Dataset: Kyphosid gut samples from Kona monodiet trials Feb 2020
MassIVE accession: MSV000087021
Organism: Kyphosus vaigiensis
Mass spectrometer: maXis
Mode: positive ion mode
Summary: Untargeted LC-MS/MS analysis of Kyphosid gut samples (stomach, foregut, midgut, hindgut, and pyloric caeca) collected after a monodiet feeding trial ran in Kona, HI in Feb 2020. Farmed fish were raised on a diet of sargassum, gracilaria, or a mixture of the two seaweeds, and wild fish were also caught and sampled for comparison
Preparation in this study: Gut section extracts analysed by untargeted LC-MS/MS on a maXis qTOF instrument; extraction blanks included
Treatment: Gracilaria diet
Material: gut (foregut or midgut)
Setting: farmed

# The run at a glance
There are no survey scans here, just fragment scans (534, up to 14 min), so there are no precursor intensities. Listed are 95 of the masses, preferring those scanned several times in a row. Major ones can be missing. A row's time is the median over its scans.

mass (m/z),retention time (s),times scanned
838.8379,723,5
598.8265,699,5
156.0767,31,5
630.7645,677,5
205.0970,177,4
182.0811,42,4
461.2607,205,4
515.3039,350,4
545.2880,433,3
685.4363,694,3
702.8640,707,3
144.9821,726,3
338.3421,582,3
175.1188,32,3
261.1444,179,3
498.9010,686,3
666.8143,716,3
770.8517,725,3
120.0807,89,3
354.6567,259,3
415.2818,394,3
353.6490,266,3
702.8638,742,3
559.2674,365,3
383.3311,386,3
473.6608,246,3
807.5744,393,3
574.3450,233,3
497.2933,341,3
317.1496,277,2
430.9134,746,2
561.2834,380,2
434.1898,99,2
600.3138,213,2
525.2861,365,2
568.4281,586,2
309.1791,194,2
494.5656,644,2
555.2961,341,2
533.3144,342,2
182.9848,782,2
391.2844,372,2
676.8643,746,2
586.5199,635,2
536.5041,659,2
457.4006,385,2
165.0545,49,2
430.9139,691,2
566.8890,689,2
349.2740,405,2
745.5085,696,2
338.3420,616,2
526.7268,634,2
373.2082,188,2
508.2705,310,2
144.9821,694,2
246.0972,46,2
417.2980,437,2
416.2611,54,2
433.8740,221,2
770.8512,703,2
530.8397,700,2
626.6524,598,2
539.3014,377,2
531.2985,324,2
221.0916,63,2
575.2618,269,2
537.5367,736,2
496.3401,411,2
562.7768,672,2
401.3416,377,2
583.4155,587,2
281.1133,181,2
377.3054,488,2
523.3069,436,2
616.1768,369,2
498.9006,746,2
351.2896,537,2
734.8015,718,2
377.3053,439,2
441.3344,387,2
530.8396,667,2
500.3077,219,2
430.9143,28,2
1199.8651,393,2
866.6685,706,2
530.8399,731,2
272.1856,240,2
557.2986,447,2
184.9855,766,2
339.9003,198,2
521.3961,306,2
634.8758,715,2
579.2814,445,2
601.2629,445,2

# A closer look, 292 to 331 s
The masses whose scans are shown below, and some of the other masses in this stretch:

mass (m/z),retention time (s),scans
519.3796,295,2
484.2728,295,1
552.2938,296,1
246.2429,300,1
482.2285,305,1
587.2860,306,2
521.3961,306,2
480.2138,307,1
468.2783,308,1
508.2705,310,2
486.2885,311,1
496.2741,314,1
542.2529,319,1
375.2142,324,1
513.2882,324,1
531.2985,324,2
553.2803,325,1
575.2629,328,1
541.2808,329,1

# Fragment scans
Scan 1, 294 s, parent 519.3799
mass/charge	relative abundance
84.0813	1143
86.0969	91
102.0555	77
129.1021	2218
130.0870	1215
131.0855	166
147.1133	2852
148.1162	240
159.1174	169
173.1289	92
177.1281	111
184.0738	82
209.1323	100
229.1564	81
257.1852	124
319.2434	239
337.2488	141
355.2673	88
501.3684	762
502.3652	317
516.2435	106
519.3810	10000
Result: Ion C30H51N2O5+, likely [M+H]+ of C30H50N2O5; structure open. Class: Steroids and steroid derivatives.
Possible structures for C30H50N2O5 [M+H]+ (probability):
  CC(CCC(=O)NC(CCCCN)C(=O)O)C1CCC2C3C(=O)CC4CC(O)CCC4(C)C3CCC12C (in silico), p=11%
  CC(CCC(=O)NC(CCCCN)C(=O)O)C12CCC3C4C(O)CC5CC(O)CCC5(C)C4CCC31C2, p=3%
  none of these, p=86%
Assigned peaks:
  519.3810: C30H51N2O5+ (precursor)
  501.3684: C30H49N2O4+ (loss of H2O)
  337.2488: C19H33N2O3+
  257.1852: C13H25N2O3+
  159.1174: C12H15+
  147.1133: C6H15N2O2+
  131.0855: C10H11+
  130.0870: C6H12NO2+
  129.1021: C6H13N2O+
  84.0813: C5H10N+

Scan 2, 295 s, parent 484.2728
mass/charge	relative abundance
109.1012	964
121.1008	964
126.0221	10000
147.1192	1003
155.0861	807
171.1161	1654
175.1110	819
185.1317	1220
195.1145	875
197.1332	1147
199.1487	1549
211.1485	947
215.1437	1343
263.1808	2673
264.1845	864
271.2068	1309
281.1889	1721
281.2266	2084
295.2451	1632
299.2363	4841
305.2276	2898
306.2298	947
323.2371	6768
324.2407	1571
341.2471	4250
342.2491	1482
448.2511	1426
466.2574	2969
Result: Ion C25H42NO6S+, likely [M+H]+ of C25H41NO6S; structure open. Class: Steroids and steroid derivatives.
Possible structures for C25H41NO6S [M+H]+ (probability):
  CC(CC(=O)NCCS(=O)(=O)O)C1CCC2C3C(O)CC4CC(=O)CCC4(C)C3CCC12C (in silico), p=10%
  CC12CCC3C(C(O)CC4CC(=O)CCC43C)C1CCC2CCCC(=O)NCCS(=O)(=O)O, p=3%
  CC(CC(=O)NCCS(=O)(=O)O)C1CCC2C3C=CC4CC(O)CCC4(C)C3CC(O)C12C (in silico), p=3%
  none of these, p=84%
Assigned peaks:
  448.2511: C25H38NO4S+ (loss of 2 H2O)
  341.2471: C23H33O2+
  323.2371: C23H31O+
  299.2363: C21H31O+
  295.2451: C19H35S+
  281.2266: C21H29+
  215.1437: C15H19O+
  211.1485: C16H19+
  199.1487: C15H19+
  197.1332: C15H17+
  185.1317: C14H17+
  175.1110: C12H15O+
  171.1161: C13H15+
  155.0861: C12H11+
  147.1192: C8H19S+
  126.0221: C2H8NO3S+
  121.1008: C9H13+
  109.1012: C8H13+

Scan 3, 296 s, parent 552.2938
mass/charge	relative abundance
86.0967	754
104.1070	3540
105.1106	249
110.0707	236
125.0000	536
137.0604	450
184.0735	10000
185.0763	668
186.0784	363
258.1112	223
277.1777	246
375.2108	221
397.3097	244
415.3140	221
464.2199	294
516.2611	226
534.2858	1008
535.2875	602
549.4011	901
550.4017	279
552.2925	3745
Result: Small ions: 104.1070 C5H14NO+, 86.0967 C5H12N+.

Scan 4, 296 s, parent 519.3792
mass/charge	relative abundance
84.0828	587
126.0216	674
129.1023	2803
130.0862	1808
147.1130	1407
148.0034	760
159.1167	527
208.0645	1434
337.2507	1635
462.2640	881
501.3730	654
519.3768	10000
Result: Ion C30H51N2O5+, likely [M+H]+ of C30H50N2O5; structure open. Class: Steroids and steroid derivatives.
Possible structures for C30H50N2O5 [M+H]+ (probability):
  CC(CCC(=O)NC(CCCCN)C(=O)O)C1CCC2C3C(=O)CC4CC(O)CCC4(C)C3CCC12C (in silico), p=11%
  CC(CCC(=O)NC(CCCCN)C(=O)O)C12CCC3C4C(O)CC5CC(O)CCC5(C)C4CCC31C2, p=3%
  none of these, p=86%
Assigned peaks:
  519.3768: C30H51N2O5+ (precursor)
  159.1167: C12H15+
  147.1130: C6H15N2O2+
  130.0862: C6H12NO2+
  129.1023: C6H13N2O+

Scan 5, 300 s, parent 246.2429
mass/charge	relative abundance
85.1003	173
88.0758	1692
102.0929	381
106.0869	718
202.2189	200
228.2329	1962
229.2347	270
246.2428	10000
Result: Ion formula C14H32NO2+; adduct and structure open. Class: Fatty Acyls.
Assigned peaks:
  246.2428: C14H32NO2+ (precursor)
  228.2329: C14H30NO+ (loss of H2O)
  85.1003: C6H13+

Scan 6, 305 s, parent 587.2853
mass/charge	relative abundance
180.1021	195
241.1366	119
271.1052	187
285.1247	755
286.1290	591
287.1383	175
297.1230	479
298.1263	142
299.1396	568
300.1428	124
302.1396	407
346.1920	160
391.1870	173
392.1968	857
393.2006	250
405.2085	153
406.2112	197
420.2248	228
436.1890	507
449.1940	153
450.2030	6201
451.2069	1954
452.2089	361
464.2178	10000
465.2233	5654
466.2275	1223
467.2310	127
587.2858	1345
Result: Ion C33H39N4O6+, likely [M+H]+ of C33H38N4O6; structure open. Class: Tetrapyrroles and derivatives.
Assigned peaks:
  587.2858: C33H39N4O6+ (precursor)
  464.2178: C26H30N3O5+
  450.2030: C25H28N3O5+
  392.1968: C23H26N3O3+
  302.1396: C17H20NO4+
  299.1396: C17H19N2O3+
  297.1230: C17H17N2O3+
  286.1290: C13H20NO6+

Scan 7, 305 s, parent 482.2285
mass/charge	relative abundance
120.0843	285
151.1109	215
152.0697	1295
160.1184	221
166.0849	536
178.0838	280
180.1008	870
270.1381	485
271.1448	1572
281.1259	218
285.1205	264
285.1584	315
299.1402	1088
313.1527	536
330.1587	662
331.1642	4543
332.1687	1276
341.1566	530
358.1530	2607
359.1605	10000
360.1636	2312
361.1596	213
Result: Ion C26H32N3O6+, likely [M+H]+ of C26H31N3O6; structure open. Class: Tetrapyrroles and derivatives.
Assigned peaks:
  359.1605: C19H23N2O5+
  358.1530: C19H22N2O5+•
  331.1642: C18H23N2O4+
  271.1448: C16H19N2O2+
  152.0697: C8H10NO2+

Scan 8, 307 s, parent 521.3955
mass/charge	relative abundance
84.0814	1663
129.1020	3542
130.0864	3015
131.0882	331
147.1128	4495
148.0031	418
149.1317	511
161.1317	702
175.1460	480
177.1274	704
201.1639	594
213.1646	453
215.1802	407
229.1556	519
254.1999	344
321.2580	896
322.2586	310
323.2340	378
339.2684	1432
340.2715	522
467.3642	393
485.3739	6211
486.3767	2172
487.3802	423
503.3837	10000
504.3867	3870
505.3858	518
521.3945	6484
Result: Lys-DCA, CC(CCC(=O)NC(CCCCN)C(=O)O)C1CCC2C3CCC4CC(O)CCC4(C)C3CC(O)C12C or a close isomer (C30H52N2O5, [M+H]+). Class: Steroids and steroid derivatives.
Possible structures for C30H52N2O5 [M+H]+ (probability):
  Lys-DCA, CC(CCC(=O)NC(CCCCN)C(=O)O)C1CCC2C3CCC4CC(O)CCC4(C)C3CC(O)C12C, p=15%
  CC(CCC(=O)NCCCCC(N)C(=O)O)C1CCC2C3CCC4CC(O)CCC4(C)C3CC(O)C12C, p=3%
  none of these, p=82%
Assigned peaks:
  521.3945: C30H53N2O5+ (precursor)
  503.3837: C30H51N2O4+ (loss of H2O)
  485.3739: C30H49N2O3+ (loss of 2 H2O)
  229.1556: C11H21N2O3+
  215.1802: C16H23+
  213.1646: C16H21+
  201.1639: C15H21+
  177.1274: C12H17O+
  161.1317: C12H17+
  149.1317: C11H17+
  147.1128: C6H15N2O2+
  130.0864: C6H12NO2+
  129.1020: C6H13N2O+
  84.0814: C5H10N+

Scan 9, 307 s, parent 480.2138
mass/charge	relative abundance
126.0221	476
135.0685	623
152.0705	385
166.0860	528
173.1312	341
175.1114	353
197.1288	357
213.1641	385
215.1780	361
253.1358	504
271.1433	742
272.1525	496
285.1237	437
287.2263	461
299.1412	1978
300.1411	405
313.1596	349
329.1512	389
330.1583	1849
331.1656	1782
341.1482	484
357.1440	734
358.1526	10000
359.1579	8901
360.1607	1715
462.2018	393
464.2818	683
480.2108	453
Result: Ion C26H30N3O6+, likely [M+H]+ of C26H29N3O6; structure open. Class: Tetrapyrroles and derivatives.
Assigned peaks:
  480.2108: C26H30N3O6+ (precursor)
  358.1526: C19H22N2O5+•
  357.1440: C19H21N2O5+
  331.1656: C18H23N2O4+
  330.1583: C18H22N2O4+•
  299.1412: C20H17N3+•
  285.1237: C16H17N2O3+
  271.1433: C16H19N2O2+
  166.0860: C9H12NO2+

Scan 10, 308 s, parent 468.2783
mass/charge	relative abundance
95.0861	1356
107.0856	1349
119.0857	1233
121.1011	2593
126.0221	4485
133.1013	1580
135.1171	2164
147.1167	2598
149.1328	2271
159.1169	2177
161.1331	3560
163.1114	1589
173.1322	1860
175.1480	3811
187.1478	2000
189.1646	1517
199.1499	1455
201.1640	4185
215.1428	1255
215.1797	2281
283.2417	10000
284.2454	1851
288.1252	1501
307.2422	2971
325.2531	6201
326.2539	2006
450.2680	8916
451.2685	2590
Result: Level 2: C25H43NO6S | [M+H-H2O]+ | CC(CC(=O)NCCS(=O)(=O)O)C1CCC2C3C(O)CC4CC(O)CCC4(C)C3CCC12C.
Assigned peaks:
  450.2680: C25H40NO4S+ (loss of H2O)
  325.2531: C23H33O+
  307.2422: C23H31+
  283.2417: C21H31+
  215.1797: C16H23+
  215.1428: C15H19O+
  201.1640: C15H21+
  189.1646: C14H21+
  187.1478: C14H19+
  175.1480: C13H19+
  173.1322: C13H17+
  163.1114: C11H15O+
  161.1331: C12H17+
  159.1169: C12H15+
  149.1328: C11H17+
  147.1167: C11H15+
  135.1171: C10H15+
  133.1013: C10H13+
  126.0221: C2H8NO3S+
  121.1011: C9H13+
  119.0857: C9H11+
  107.0856: C8H11+
  95.0861: C7H11+

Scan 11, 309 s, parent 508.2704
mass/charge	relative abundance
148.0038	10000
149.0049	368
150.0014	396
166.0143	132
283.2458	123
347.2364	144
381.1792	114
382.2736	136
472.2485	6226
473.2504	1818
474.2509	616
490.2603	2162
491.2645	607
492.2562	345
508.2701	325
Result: Ion C25H43NNaO6S+, likely [M+Na]+ of C25H43NO6S; structure open. Class: Steroids and steroid derivatives.
Possible structures for C25H43NO6S [M+Na]+ (probability):
  CC(CC(=O)NCCS(=O)(=O)O)C1CCC2C3CCC4CC(O)CCC4(C)C3CC(O)C12C (in silico), p=6%
  CC(CC(=O)NCCS(=O)(=O)O)C1CCC2C1C(C)CC1C2C(O)CC2CC(O)CCC21C, p=6%
  CC(CC(=O)NCCS(=O)(=O)O)C1CCC2C3C(O)CC4CC(O)CCC4(C)C3CCC12C, p=5%
  none of these, p=83%
Assigned peaks:
  508.2701: C25H43NNaO6S+ (precursor)
  490.2603: C25H41NNaO5S+ (loss of H2O)

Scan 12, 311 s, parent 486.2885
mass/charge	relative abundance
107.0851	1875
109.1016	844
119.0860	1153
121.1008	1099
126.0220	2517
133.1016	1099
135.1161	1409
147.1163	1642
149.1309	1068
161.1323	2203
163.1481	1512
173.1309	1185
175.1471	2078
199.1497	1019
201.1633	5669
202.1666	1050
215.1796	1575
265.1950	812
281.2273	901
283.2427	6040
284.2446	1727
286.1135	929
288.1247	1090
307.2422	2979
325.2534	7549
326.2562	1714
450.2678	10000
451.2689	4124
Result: Appears at about the same time as scan 10, and together they fit one molecule, C25H43NO6S, as [M+H-H2O]+ there and [M+H]+ here. [M+H]+ of C25H43NO6S; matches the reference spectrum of CC(CC(=O)NCCS(=O)(=O)O)C1CCC2C3C(O)CC4CC(O)CCC4(C)C3CCC12C.
Assigned peaks:
  450.2678: C25H40NO4S+ (loss of 2 H2O)
  325.2534: C23H33O+
  307.2422: C23H31+
  283.2427: C21H31+
  265.1950: C20H25+
  215.1796: C16H23+
  201.1633: C15H21+
  175.1471: C13H19+
  163.1481: C12H19+
  161.1323: C12H17+
  147.1163: C11H15+
  135.1161: C10H15+
  133.1016: C10H13+
  126.0220: C2H8NO3S+
  121.1008: C9H13+
  119.0860: C9H11+
  109.1016: C8H13+
  107.0851: C8H11+

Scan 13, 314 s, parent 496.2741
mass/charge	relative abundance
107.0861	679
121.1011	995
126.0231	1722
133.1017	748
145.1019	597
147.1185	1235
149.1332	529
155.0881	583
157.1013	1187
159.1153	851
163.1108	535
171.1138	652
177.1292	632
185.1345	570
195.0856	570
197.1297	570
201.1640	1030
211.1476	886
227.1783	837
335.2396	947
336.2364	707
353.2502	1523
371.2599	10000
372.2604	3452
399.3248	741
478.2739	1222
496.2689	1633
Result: Ion formula probably C26H42NO6S+. A better scan would help confirm this.

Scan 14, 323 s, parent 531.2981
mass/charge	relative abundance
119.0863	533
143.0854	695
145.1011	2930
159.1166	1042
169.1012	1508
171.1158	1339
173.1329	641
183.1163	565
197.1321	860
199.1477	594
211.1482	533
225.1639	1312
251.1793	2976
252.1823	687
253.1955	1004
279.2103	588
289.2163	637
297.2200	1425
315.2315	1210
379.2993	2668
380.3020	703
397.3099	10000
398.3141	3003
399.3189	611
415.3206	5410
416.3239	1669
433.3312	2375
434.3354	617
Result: Ion formula C27H47O8S+; adduct and structure open.

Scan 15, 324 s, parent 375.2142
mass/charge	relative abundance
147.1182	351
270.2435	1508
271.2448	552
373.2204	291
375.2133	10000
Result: Ion formula probably C20H32NaO5+. A better scan would help confirm this.

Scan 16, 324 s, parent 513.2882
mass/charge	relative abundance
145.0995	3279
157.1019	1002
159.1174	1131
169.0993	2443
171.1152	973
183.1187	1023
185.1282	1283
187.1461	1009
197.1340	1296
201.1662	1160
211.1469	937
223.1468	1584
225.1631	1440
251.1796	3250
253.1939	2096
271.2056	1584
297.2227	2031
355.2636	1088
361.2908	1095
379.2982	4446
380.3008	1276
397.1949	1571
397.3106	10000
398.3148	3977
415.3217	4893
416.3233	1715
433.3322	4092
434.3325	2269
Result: Ion formula C27H45O7S+; adduct and structure open. This ion alone may not settle the call.

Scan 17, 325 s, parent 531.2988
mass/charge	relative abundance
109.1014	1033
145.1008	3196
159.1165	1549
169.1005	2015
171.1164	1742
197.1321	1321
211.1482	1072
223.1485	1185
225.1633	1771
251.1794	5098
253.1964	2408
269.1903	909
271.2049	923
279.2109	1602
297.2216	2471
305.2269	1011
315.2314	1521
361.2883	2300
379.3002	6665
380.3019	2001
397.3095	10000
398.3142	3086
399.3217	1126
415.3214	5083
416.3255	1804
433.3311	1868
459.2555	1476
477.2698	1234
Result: Ion formula C27H47O8S+; adduct and structure open.

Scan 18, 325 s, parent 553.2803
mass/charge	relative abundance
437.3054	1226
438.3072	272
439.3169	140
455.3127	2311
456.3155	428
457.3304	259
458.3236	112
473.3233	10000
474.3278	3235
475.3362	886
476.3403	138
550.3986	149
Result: Ion C27H46NaO8S+, likely [M+Na]+ of C27H46O8S; structure open. Class: Steroids and steroid derivatives.
Assigned peaks:
  473.3233: C27H46NaO5+ (loss of SO3)
  455.3127: C27H44NaO4+ (loss of H2O4S)
  437.3054: C24H46NaO3S+

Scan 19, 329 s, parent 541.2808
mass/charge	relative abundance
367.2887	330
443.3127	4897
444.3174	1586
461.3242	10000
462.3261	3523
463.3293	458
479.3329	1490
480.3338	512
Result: Likely CC(CCC(CCO)OS(=O)(=O)O)C1CCC2C3C(O)CC4CC(O)CCC4(C)C3CC(O)C12C or a close isomer (C26H46O8S, [M+Na]+). Class: Steroids and steroid derivatives.
Assigned peaks:
  461.3242: C26H46NaO5+ (loss of SO3)
  443.3127: C26H44NaO4+ (loss of H2O4S)

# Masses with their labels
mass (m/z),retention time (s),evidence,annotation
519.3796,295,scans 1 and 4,probably C30H50N2O5 [M+H]+
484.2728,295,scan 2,probably C25H41NO6S [M+H]+
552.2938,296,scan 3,unknown
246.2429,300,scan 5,C14H32NO2+
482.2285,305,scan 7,probably C26H31N3O6 [M+H]+
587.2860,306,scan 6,probably C33H38N4O6 [M+H]+
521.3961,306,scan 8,"Lys-DCA or an isomer, C30H52N2O5 [M+H]+"
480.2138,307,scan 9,probably C26H29N3O6 [M+H]+
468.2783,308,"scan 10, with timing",probably [M+H-H2O]+ of the molecule that gives 486.2885 (C25H43NO6S)
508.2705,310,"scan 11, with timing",probably [M+Na]+ of the molecule that gives 486.2885 (C25H43NO6S)
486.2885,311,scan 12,"putatively CC(CC(=O)NCCS(=O)(=O)O)C1CCC2C3C(O)CC4CC(O)CCC4(C)C3CCC12C, C25H43NO6S [M+H]+"
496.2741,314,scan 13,tentatively C26H42NO6S+
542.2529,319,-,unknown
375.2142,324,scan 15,tentatively C20H32NaO5+
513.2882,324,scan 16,probably C27H45O7S+
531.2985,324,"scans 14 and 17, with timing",probably [M+H]+ of the molecule that gives 553.2803 (C27H46O8S)
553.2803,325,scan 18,probably C27H46O8S [M+Na]+
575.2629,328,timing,probably [M+2Na-H]+ of the molecule that gives 553.2803 (C27H46O8S)
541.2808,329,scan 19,"likely CC(CCC(CCO)OS(=O)(=O)O)C1CCC2C3C(O)CC4CC(O)CCC4(C)C3CC(O)C12C or an isomer, C26H46O8S [M+Na]+"

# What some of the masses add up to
- At 311 s, 3 masses probably come from one molecule, putatively CC(CC(=O)NCCS(=O)(=O)O)C1CCC2C3C(O)CC4CC(O)CCC4(C)C3CCC12C (C25H43NO6S): 486.2885 [M+H]+, 508.2705 [M+Na]+ and 468.2783 [M+H-H2O]+.
- At 325 s, 3 masses probably come from one molecule, C27H46O8S: 553.2803 [M+Na]+, 531.2985 [M+H]+ and 575.2629 [M+2Na-H]+.